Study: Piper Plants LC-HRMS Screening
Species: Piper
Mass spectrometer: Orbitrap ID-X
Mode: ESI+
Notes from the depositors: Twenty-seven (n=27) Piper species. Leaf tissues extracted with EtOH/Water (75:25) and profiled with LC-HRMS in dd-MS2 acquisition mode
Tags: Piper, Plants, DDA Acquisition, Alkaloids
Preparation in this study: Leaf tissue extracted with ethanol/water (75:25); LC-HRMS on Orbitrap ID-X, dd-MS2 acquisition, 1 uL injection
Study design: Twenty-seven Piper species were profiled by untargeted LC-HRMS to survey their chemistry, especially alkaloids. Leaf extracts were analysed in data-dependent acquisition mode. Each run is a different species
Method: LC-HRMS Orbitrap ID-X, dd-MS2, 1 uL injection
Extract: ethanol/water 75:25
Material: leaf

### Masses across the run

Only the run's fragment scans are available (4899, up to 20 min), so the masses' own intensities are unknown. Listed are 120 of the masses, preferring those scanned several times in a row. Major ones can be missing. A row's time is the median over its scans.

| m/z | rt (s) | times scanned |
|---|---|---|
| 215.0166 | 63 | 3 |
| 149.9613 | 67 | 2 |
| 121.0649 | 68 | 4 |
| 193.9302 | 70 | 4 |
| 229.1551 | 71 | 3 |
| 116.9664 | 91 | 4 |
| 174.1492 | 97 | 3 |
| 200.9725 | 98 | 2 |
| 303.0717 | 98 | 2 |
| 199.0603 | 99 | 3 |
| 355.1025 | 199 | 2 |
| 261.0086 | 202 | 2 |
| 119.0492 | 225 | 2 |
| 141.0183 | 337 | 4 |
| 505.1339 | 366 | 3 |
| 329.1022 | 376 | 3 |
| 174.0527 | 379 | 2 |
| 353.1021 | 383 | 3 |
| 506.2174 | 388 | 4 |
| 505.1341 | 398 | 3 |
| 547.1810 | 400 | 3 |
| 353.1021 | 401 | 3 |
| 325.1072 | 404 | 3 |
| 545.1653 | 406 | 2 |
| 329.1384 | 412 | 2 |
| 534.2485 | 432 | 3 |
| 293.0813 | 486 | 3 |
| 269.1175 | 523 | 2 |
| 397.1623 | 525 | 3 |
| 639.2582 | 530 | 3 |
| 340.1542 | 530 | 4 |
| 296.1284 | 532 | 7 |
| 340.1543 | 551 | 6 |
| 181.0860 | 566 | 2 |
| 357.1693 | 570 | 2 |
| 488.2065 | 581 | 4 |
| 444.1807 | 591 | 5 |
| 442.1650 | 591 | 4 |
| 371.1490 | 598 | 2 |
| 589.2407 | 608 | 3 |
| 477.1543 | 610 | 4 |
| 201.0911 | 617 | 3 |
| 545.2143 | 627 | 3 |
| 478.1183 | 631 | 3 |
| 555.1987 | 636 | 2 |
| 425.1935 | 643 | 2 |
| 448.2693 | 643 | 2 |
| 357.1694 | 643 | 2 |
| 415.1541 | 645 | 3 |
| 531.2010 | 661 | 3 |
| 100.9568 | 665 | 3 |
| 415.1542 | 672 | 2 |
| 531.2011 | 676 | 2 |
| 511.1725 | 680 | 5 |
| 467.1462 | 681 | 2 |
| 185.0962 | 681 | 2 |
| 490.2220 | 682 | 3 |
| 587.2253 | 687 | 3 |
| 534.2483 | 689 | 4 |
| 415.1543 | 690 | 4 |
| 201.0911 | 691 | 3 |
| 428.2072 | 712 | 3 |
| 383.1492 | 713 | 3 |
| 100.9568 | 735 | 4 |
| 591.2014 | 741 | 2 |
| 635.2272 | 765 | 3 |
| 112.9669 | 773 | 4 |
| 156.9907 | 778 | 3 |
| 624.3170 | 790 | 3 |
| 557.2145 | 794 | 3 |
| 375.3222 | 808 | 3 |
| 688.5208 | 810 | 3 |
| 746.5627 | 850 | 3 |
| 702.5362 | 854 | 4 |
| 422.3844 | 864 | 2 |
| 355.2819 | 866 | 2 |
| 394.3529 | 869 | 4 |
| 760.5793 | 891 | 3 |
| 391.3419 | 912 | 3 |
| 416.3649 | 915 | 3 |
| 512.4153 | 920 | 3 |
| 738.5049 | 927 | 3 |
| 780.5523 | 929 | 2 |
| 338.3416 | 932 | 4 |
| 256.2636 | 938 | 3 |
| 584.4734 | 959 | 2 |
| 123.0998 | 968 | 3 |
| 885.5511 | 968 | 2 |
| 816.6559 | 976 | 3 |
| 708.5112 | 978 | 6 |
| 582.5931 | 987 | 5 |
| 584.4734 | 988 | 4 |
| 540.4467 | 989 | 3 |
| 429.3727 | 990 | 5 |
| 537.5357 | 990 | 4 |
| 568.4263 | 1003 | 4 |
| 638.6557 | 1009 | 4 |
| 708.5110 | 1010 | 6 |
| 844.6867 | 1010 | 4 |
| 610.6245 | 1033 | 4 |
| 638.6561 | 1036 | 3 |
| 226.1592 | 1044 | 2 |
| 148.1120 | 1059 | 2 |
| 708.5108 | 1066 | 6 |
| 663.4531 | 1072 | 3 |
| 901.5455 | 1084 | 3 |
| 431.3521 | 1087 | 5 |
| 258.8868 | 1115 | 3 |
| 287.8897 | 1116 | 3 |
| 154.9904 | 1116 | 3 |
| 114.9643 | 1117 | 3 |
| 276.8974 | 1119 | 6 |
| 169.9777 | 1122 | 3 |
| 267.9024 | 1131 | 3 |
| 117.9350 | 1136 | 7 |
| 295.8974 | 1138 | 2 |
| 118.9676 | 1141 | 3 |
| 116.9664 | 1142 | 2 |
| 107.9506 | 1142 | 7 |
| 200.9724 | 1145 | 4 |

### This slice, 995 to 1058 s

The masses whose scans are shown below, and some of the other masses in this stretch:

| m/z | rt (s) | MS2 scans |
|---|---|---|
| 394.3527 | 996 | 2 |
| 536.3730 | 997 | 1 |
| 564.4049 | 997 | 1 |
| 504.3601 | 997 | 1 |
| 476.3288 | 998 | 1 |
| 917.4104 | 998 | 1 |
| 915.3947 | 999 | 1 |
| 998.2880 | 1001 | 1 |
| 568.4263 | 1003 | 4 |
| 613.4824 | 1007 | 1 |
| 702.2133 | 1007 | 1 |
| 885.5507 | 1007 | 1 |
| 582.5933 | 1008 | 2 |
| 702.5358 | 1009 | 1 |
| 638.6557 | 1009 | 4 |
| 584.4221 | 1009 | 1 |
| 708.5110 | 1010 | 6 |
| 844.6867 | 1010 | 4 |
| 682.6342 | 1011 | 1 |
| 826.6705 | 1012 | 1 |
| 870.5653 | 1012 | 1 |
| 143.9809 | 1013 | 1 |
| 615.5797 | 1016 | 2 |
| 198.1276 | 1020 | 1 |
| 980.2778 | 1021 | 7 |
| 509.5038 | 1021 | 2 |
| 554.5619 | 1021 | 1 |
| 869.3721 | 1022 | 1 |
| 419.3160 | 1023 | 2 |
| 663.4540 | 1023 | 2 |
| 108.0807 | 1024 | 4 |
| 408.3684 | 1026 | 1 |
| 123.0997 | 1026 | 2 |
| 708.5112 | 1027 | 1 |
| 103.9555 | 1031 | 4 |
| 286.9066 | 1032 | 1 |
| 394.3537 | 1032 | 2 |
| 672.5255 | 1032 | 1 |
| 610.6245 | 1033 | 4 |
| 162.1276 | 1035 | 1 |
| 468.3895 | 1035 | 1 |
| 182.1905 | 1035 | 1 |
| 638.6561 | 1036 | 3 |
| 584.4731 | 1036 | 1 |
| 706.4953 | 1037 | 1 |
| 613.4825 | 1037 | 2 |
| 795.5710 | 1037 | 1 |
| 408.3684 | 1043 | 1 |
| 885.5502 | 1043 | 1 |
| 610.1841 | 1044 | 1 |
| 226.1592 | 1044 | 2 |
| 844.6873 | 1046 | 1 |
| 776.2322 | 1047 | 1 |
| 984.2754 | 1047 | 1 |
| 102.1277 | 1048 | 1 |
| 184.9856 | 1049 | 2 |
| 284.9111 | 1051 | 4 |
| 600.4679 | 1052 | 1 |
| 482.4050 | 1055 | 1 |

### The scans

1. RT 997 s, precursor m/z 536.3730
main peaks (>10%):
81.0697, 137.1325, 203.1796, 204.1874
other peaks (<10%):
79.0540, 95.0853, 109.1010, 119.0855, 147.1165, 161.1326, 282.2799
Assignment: Best ion formula, uncertain: C34H50NO4+. Estimated probability 0.51.
Peaks: 81.0697: C6H9+; 95.0853: C7H11+; 109.1010: C8H13+; 137.1325: C10H17+; 161.1326: C12H17+; 203.1796: C15H23+; 204.1874: C15H24+•

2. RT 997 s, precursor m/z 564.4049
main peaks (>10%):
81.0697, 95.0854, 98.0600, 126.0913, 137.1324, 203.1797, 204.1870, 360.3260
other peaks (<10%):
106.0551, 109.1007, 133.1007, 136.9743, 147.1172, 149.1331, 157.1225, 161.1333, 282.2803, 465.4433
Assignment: Fragments with one fitting formula: 157.1225 C9H17O2+, 137.1324 C10H17+, 133.1007 C10H13+, 126.0913 C7H12NO+, 109.1007 C8H13+, 98.0600 C5H8NO+, 95.0854 C7H11+, 81.0697 C6H9+.

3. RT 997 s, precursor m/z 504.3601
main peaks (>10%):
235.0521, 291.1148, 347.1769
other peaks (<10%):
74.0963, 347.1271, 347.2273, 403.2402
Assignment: Ranked ion formulas (unconfirmed): C30H51NO3P+ 0.23.

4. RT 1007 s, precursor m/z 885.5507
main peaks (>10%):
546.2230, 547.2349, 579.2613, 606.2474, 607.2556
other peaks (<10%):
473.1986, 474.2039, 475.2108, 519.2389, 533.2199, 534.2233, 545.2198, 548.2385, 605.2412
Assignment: [M+H]+ of C55H72N4O6; a weak lead is Pheophytin-b, C=Cc1c(C)c2cc3nc(c4c5[nH]c(cc6nc(cc1[nH]2)C(C=O)=C6CC)c(C)c5C(=O)C4C(=O)OC)C(CCC(=O)OCC=C(C)CCCC(C)CCCC(C)CCCC(C)C)C3C or something close to it. Estimated probability 0.64. Likely class: Tetrapyrroles and derivatives.
Peaks: 519.2389: C32H31N4O3+; 606.2474: C35H34N4O6+•; 607.2556: C35H35N4O6+

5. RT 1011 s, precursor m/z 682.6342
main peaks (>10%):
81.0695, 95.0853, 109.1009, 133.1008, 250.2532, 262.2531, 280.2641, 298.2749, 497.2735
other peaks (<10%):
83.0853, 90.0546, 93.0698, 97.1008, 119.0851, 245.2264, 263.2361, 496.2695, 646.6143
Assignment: Tentatively the lipid Cer 42:1;O4 (C42H83NO5, [M+H]+). Estimated probability 0.50.
Peaks: 81.0695: C6H9+; 83.0853: C6H11+; 90.0546: C3H8NO2+; 93.0698: C7H9+; 95.0853: C7H11+; 97.1008: C7H13+; 109.1009: C8H13+; 119.0851: C9H11+; 133.1008: C10H13+; 245.2264: C18H29+; 250.2532: C17H32N+; 262.2531: C18H32N+; 263.2361: C18H31O+; 280.2641: C18H34NO+; 646.6143: C42H80NO3+ loss of 2 H2O

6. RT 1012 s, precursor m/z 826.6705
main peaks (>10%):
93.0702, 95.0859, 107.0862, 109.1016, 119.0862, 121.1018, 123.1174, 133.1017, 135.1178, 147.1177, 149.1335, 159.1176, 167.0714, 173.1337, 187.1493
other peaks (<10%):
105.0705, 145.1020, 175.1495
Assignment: Fragments with one fitting formula: 109.1016 C8H13+, 95.0859 C7H11+, 93.0702 C7H9+.

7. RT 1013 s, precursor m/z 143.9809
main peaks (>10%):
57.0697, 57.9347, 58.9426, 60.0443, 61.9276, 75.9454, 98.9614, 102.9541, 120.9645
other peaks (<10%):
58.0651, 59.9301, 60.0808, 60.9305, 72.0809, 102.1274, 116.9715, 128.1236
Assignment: Likely inorganic or metal-containing ion. Estimated probability 0.80.

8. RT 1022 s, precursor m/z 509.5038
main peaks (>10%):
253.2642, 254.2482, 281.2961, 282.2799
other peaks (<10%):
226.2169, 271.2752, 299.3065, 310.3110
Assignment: C32H65N2O2+; most likely C32H64N2O2 as [M+H]+. No structure assigned. Estimated probability 0.93. Likely class: Fatty Acyls.
Peaks: 226.2169: C14H28NO+; 253.2642: C16H33N2+; 254.2482: C16H32NO+
Structure candidates for C32H64N2O2 [M+H]+, most likely first: N-[2-(tetradecanoylamino)ethyl]hexadecanamide, CCCCCCCCCCCCCCCC(=O)NCCNC(=O)CCCCCCCCCCCCC: 0.50; not listed: 0.50

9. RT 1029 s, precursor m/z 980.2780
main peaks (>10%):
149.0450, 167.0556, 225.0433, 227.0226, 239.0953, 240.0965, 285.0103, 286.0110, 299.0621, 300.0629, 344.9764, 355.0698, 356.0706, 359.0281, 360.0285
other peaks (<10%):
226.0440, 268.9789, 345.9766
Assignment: Likely siloxane background ion. Estimated probability 0.95.

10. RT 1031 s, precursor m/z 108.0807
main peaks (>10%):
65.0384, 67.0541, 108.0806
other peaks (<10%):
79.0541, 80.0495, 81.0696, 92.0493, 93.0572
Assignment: Composition C7H10N+; not identified further. Estimated probability 1.00. Likely class: Pyridines and derivatives.
Peaks: 65.0384: C5H5+ loss of C2H5N; 67.0541: C5H7+ loss of C2H3N; 79.0541: C6H7+ loss of CH3N; 80.0495: C5H6N+ loss of C2H4; 92.0493: C6H6N+ loss of CH4; 93.0572: C6H7N+•; 108.0806: C7H10N+ precursor

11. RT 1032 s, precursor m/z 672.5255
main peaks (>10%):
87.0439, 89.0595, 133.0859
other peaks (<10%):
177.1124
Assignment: C34H74NO11+; most likely C34H70O11 as [M+NH4]+. No structure assigned. Estimated probability 0.91. Likely class: Organooxygen compounds.
Peaks: 87.0439: C4H7O2+; 89.0595: C4H9O2+; 133.0859: C6H13O3+
Structure candidates for C34H70O11 [M+NH4]+, most likely first: CCCCCCCCCCCCCCOCCOCCOCCOCCOCCOCCOCCOCCOCCOCCO: 0.28; CCCCCCCCCCCCC(C)OCCOCCOCCOCCOCCOCCOCCOCCOCCOCCO (in silico): 0.05; not listed: 0.67

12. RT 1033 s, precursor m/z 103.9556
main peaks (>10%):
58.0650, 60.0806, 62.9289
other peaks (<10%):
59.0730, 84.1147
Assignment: No confident match or formula.

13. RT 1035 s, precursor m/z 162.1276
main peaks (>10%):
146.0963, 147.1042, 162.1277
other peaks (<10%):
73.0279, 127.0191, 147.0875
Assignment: Best ion formula, uncertain: C11H16N+. Estimated probability 0.90.
Peaks: 146.0963: C10H12N+ loss of CH4; 147.1042: C10H13N+•; 162.1277: C11H16N+ precursor
Structure candidates, most likely first: (4-ethenylphenyl)-trimethylazanium, C=Cc1ccc([N+](C)(C)C)cc1 as [M]+: 0.10; 1,1,3-trimethyl-2,3-dihydroindol-1-ium, CC1C[N+](C)(C)c2ccccc21 as [M]+: 0.05; (2-ethenylphenyl)-trimethylazanium, C=Cc1ccccc1[N+](C)(C)C as [M]+: 0.04; 2,5-dimethyl-5,6,7,8-tetrahydroquinoline, Cc1ccc2c(n1)CCCC2C as [M+H]+: 0.04; Cc1ccc2c(c1)CC[N+]2(C)C as [M]+ (in silico): 0.03; not listed: 0.74

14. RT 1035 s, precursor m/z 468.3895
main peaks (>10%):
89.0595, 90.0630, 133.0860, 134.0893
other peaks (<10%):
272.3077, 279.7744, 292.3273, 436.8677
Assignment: Best ion formula, uncertain: C24H54NO7+. The call may need more than this one scan. Estimated probability 0.65.
Structure candidates for C24H50O7 [M+NH4]+, most likely first: Hexaethylene glycol monododecyl ether, CCCCCCCCCCCCOCCOCCOCCOCCOCCOCCO: 0.09; CCCCCCCC(CCCC)OCCOCCOCCOCCOCCOCCO: 0.03; not listed: 0.88

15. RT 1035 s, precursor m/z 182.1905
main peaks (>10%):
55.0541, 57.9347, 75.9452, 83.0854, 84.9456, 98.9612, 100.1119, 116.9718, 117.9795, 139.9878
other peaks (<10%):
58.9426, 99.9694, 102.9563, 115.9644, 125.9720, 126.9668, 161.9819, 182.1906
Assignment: [M+H]+ of C12H23N, probably Dicyclohexylamine, C1CCC(NC2CCCCC2)CC1. Much of the strong signal is not assigned to this ion.

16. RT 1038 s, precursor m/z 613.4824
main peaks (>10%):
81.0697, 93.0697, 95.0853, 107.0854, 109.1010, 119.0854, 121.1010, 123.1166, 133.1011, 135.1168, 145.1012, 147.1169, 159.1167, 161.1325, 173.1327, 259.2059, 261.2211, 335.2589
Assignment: C39H65O5+; most likely C39H64O5 as [M+H]+. No structure assigned. Estimated probability 0.93. Likely class: Glycerolipids.
Peaks: 81.0697: C6H9+; 93.0697: C7H9+; 95.0853: C7H11+; 107.0854: C8H11+; 109.1010: C8H13+; 119.0854: C9H11+; 121.1010: C9H13+; 123.1166: C9H15+; 133.1011: C10H13+; 135.1168: C10H15+; 145.1012: C11H13+; 147.1169: C11H15+; 159.1167: C12H15+; 161.1325: C12H17+; 173.1327: C13H17+; 259.2059: C18H27O+; 261.2211: C18H29O+

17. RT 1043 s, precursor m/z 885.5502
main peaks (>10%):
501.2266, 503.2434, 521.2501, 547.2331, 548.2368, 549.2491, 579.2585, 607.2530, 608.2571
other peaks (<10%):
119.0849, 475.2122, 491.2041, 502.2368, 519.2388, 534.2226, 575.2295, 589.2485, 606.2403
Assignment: Best ion formula, uncertain: C55H73N4O6+. Estimated probability 0.59.
Peaks: 119.0849: C9H11+; 502.2368: C34H32NO3+; 519.2388: C32H31N4O3+; 521.2501: C29H35N3O6+•; 547.2331: C33H31N4O4+; 549.2491: C33H33N4O4+; 579.2585: C34H35N4O5+; 607.2530: C35H35N4O6+
Structure candidates for C55H72N4O6 [M+H]+, most likely first: Pheophytin-b, C=Cc1c(C)c2cc3nc(c4c5[nH]c(cc6nc(cc1[nH]2)C(C=O)=C6CC)c(C)c5C(=O)C4C(=O)OC)C(CCC(=O)OCC=C(C)CCCC(C)CCCC(C)CCCC(C)C)C3C: 0.48; not listed: 0.52

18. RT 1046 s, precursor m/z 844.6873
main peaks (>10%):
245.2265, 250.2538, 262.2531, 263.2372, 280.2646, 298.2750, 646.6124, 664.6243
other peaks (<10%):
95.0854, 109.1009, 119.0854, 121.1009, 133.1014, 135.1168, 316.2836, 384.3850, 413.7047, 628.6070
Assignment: C48H94NO10+; most likely C48H93NO10 as [M+H]+. No structure assigned. Estimated probability 0.92.
Peaks: 95.0854: C7H11+; 109.1009: C8H13+; 119.0854: C9H11+; 121.1009: C9H13+; 133.1014: C10H13+; 135.1168: C10H15+; 245.2265: C18H29+; 262.2531: C18H32N+; 263.2372: C18H31O+; 316.2836: C18H38NO3+; 646.6124: C42H80NO3+; 664.6243: C42H82NO4+

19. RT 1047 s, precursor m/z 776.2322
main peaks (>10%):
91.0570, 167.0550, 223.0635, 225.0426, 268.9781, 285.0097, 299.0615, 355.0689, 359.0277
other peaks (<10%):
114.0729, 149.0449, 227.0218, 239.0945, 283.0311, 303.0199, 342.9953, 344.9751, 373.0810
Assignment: Likely siloxane background ion. Estimated probability 0.95.

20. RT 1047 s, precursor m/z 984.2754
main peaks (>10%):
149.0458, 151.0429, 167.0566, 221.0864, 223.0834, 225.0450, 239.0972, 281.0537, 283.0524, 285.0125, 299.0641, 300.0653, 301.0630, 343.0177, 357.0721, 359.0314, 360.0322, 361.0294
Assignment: Fragments with one fitting formula: 167.0566 C6H7N4O2+, 149.0458 C6H5N4O+.

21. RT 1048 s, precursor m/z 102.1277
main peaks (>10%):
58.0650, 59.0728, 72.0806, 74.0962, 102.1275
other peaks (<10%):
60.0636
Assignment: [M+H]+ of C6H15N; best candidate, uncertain: Triethylamine, CCN(CC)CC. Estimated probability 0.61. Likely class: Organonitrogen compounds.
Peaks: 58.0650: C3H8N+ loss of C3H8; 72.0806: C4H10N+ loss of C2H6; 74.0962: C4H12N+ loss of C2H4; 102.1275: C6H16N+ precursor
Structure candidates for C6H15N [M+H]+, most likely first: Triethylamine, CCN(CC)CC: 0.61; not listed: 0.39

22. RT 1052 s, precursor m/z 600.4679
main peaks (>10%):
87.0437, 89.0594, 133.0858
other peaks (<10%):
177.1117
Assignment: [M+NH4]+ of C30H62O10; probably Polidocanol, CCCCCCCCCCCCOCCOCCOCCOCCOCCOCCOCCOCCOCCO or a near isomer. Estimated probability 0.72.
Peaks: 87.0437: C4H7O2+; 89.0594: C4H9O2+; 133.0858: C6H13O3+; 177.1117: C8H17O4+

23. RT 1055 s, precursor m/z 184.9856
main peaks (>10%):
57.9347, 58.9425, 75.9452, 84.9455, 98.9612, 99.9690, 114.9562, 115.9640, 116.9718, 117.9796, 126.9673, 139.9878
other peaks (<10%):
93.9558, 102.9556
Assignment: Likely inorganic or metal-containing ion. Estimated probability 0.80.

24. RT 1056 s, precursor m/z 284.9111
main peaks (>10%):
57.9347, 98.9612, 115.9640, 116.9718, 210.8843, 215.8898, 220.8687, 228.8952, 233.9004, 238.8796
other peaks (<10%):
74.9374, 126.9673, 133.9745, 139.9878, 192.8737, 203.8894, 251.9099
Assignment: Likely inorganic or metal-containing ion. Estimated probability 0.80.

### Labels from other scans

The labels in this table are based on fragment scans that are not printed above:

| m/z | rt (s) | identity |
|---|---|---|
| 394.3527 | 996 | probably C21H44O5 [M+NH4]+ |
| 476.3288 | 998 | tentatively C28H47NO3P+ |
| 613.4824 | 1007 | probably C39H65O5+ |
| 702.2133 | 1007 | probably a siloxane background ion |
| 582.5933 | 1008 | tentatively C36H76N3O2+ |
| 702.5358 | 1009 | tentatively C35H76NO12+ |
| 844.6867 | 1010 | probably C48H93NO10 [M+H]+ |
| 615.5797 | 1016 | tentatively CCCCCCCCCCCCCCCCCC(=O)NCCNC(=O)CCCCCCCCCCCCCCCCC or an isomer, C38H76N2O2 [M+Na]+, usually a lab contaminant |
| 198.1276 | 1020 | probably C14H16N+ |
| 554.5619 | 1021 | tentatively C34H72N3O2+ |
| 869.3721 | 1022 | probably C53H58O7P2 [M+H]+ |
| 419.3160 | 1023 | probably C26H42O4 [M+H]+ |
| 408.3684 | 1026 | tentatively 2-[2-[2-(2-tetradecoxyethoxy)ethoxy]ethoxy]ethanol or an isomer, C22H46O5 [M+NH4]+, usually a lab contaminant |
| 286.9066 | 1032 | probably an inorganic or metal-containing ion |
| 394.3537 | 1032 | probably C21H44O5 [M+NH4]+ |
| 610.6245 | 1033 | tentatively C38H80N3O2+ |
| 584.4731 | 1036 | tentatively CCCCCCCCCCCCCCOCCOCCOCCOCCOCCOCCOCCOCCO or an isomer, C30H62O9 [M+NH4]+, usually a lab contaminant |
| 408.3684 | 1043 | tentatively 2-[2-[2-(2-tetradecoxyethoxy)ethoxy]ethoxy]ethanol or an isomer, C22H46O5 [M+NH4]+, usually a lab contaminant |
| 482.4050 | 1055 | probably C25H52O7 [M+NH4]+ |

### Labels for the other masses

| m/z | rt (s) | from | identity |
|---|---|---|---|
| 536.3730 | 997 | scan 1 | tentatively C34H50NO4+ |
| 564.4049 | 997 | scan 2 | unlabelled |
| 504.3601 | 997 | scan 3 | unlabelled |
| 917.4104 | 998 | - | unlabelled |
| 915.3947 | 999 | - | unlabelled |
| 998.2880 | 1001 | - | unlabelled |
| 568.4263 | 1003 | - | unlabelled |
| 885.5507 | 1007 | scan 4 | tentatively Pheophytin-b or an isomer, C55H72N4O6 [M+H]+ |
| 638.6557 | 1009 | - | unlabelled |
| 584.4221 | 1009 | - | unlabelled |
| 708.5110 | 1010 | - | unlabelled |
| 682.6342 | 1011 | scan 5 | tentatively Cer 42:1;O4, C42H83NO5 [M+H]+ |
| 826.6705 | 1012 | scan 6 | unlabelled |
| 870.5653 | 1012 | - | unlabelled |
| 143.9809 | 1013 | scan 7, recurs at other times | probably an inorganic or metal-containing ion (perhaps background, or a peak's tail) |
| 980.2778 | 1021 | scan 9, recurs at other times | probably a siloxane background ion (perhaps background, or a peak's tail) |
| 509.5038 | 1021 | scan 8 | probably C32H64N2O2 [M+H]+ |
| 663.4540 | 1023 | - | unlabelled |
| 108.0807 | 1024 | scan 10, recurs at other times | C7H10N+ (perhaps background, or a peak's tail) |
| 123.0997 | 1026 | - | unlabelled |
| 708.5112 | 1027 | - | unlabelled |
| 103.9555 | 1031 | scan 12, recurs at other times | unlabelled (perhaps background, or a peak's tail) |
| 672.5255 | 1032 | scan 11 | probably C34H70O11 [M+NH4]+ |
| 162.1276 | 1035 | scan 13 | tentatively C11H16N+ |
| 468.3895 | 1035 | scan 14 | tentatively C24H54NO7+ |
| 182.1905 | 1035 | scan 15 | likely Dicyclohexylamine, C12H23N [M+H]+ (the spectrum may be mixed), usually a lab contaminant |
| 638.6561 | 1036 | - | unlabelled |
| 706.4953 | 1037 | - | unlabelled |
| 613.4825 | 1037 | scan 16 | probably C39H64O5 [M+H]+ |
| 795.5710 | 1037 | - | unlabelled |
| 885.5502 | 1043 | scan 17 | tentatively C55H73N4O6+ |
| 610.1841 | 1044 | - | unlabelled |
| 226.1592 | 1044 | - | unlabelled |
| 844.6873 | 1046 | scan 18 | probably C48H93NO10 [M+H]+ |
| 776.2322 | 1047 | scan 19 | probably a siloxane background ion |
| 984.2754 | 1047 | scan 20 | unlabelled |
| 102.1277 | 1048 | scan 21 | tentatively Triethylamine, C6H15N [M+H]+, usually a lab contaminant |
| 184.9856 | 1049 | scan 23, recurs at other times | probably an inorganic or metal-containing ion (perhaps background, or a peak's tail) |
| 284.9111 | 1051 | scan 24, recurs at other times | probably an inorganic or metal-containing ion (perhaps background, or a peak's tail) |
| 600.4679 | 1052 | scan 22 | likely Polidocanol or an isomer, C30H62O10 [M+NH4]+, usually a lab contaminant |